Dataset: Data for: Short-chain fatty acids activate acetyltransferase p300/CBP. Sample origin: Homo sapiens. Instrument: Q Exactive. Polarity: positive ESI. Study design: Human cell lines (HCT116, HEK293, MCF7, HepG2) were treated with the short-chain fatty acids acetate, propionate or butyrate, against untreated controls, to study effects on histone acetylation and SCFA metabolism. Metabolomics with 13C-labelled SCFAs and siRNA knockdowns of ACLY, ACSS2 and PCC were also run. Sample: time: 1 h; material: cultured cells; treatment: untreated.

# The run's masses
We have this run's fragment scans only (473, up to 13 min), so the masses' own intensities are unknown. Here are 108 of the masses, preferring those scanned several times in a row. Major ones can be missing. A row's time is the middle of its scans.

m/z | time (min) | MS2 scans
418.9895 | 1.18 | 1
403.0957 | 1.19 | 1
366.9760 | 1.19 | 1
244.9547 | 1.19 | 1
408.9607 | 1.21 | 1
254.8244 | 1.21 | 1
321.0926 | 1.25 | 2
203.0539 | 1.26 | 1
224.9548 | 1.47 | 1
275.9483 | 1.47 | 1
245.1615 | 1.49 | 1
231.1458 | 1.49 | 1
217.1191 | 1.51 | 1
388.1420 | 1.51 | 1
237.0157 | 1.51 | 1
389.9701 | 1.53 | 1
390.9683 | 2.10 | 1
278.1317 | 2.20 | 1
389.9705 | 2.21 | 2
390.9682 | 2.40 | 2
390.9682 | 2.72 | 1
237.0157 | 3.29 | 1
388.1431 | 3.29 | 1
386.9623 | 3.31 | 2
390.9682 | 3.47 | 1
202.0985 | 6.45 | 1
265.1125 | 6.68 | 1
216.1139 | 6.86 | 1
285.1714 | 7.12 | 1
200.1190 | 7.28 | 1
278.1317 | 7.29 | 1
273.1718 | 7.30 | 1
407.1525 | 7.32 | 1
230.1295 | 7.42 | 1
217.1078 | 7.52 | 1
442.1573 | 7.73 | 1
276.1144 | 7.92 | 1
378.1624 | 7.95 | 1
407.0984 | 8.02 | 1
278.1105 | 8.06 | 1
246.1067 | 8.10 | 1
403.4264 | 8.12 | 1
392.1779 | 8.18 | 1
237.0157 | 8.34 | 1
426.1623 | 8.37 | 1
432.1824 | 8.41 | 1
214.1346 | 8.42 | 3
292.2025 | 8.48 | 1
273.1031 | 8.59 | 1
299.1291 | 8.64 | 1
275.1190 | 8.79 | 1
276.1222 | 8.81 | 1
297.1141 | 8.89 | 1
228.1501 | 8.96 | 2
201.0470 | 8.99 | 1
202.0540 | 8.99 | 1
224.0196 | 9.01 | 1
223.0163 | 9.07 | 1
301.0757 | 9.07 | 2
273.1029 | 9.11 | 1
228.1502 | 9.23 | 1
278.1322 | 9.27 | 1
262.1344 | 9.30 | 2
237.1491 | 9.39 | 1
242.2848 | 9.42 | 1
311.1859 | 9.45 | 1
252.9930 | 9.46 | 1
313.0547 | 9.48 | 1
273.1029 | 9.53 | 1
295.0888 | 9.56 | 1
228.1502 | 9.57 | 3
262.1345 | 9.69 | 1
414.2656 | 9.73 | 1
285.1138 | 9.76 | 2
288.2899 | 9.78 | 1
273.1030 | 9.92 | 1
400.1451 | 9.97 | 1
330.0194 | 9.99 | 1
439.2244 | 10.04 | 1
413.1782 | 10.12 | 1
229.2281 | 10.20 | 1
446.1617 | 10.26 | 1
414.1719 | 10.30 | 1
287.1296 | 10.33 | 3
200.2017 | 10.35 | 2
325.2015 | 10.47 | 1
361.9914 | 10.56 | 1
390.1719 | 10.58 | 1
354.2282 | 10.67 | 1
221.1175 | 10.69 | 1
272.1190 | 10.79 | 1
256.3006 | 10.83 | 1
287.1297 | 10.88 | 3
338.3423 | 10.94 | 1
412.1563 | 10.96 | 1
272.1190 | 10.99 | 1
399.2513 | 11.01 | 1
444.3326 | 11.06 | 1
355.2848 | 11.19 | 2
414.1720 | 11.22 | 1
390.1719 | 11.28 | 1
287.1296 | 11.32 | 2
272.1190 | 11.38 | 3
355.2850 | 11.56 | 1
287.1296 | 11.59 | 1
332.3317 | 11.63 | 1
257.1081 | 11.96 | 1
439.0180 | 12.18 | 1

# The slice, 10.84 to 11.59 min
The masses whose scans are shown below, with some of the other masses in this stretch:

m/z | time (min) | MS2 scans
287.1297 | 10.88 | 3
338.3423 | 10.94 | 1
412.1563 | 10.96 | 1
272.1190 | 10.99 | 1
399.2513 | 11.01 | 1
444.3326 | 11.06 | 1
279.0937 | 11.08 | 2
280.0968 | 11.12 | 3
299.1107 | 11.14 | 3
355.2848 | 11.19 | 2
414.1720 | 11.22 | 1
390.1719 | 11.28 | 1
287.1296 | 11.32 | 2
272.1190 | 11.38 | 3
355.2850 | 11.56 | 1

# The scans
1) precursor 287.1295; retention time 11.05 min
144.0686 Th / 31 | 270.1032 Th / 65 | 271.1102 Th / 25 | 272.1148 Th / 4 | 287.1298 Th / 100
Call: Tentative composition C18H15N4+.
Structure candidates for C18H14N4 [M+H]+, most likely first: Nc1ccc(-c2ccc(N)c3cccnc23)c2ncccc12 (in silico): 0.11; not listed: 0.89
Assigned peaks: 144.0686 C9H8N2+•; 270.1032 C18H12N3+ loss of NH3; 287.1298 precursor

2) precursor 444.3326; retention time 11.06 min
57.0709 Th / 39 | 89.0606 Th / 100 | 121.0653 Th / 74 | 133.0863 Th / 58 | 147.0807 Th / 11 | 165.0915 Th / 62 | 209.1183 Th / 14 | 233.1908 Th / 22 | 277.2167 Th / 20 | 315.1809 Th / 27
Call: Likely CC(C)(C)CC(C)(C)c1ccc(OCCOCCOCCOCCOCCO)cc1 (C24H42O6, [M+NH4]+). Likely class: Benzene and substituted derivatives.
Structure candidates for C24H42O6 [M+NH4]+, most likely first: CC(C)(C)CC(C)(C)c1ccc(OCCOCCOCCOCCOCCO)cc1: 0.75; not listed: 0.25
Assigned peaks: 57.0709 C4H9+ from *C(C)(C)C; 121.0653 C8H9O+; 147.0807 C10H11O+; 165.0915 C10H13O2+; 209.1183 C12H17O3+; 233.1908 C16H25O+ from *CCOc1ccc(C(C)(C)CC(C)(C)C)cc1; 315.1809 C16H27O6+ from *c1ccc(OCCOCCOCCOCCOCCO)cc1

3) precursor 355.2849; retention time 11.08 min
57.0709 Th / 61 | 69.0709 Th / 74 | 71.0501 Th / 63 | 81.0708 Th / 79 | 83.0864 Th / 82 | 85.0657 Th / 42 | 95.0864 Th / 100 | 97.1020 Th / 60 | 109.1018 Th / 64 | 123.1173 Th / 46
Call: Likely formula C21H38O4 ([M+H]+, ion C21H39O4+).
Assigned peaks: 57.0709 C4H9+; 69.0709 C5H9+; 71.0501 C4H7O+; 81.0708 C6H9+; 83.0864 C6H11+; 85.0657 C5H9O+; 95.0864 C7H11+; 97.1020 C7H13+; 109.1018 C8H13+; 123.1173 C9H15+

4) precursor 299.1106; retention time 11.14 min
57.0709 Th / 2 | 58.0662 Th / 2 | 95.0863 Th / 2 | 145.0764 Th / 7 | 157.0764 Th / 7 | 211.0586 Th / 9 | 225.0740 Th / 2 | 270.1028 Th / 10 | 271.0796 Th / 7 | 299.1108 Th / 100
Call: Composition C12H20NaO7+; not identified further.

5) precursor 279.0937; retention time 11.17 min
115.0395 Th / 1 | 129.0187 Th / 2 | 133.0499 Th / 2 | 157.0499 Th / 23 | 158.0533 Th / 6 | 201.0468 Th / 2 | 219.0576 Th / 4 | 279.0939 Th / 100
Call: Tentative composition C18H16OP+.

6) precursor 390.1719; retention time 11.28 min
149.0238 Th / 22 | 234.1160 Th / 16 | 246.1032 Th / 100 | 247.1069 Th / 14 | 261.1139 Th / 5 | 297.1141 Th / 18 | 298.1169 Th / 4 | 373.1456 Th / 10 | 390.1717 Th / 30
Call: Tentative composition C25H20N5+.
Assigned peaks: 234.1160 C16H14N2+•; 246.1032 C16H12N3+ loss of C9H8N2; 261.1139 C16H13N4+ loss of C9H7N; 297.1141 C19H13N4+ loss of C6H7N; 373.1456 C25H17N4+ loss of NH3; 390.1717 precursor

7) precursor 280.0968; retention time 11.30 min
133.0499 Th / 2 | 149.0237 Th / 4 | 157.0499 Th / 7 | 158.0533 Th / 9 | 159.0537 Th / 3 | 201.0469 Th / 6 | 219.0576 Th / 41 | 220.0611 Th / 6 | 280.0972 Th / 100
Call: Tentative composition C18H16OP+. What was isolated is the M+1 isotope of that ion.

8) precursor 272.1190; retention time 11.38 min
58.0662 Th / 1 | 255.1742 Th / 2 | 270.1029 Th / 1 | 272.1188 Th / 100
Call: Composition C18H14N3+; not identified further. This scan alone may not settle the call.

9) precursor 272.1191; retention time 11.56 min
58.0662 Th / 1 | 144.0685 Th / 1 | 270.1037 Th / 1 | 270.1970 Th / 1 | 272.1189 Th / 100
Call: Composition C18H14N3+; not identified further. This scan alone may not settle the call.

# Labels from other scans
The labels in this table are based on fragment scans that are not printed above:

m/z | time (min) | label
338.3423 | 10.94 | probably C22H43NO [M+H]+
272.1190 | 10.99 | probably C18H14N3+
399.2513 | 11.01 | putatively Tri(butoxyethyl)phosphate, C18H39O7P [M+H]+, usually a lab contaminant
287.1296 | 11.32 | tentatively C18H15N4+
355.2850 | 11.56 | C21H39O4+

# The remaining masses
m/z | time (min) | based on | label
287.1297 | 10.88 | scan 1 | tentatively C18H15N4+
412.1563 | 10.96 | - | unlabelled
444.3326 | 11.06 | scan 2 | likely CC(C)(C)CC(C)(C)c1ccc(OCCOCCOCCOCCOCCO)cc1, C24H42O6 [M+NH4]+, usually a lab contaminant
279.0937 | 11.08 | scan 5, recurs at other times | tentatively C18H16OP+ (perhaps background, or a peak's tail)
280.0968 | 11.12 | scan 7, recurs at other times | perhaps an isotope peak of C18H16OP+ (perhaps background, or a peak's tail)
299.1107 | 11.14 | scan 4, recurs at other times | probably C12H20NaO7+ (perhaps background, or a peak's tail)
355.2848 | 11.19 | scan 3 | probably C21H38O4 [M+H]+
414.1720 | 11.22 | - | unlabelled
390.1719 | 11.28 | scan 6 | tentatively C25H20N5+
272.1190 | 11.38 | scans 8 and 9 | probably C18H14N3+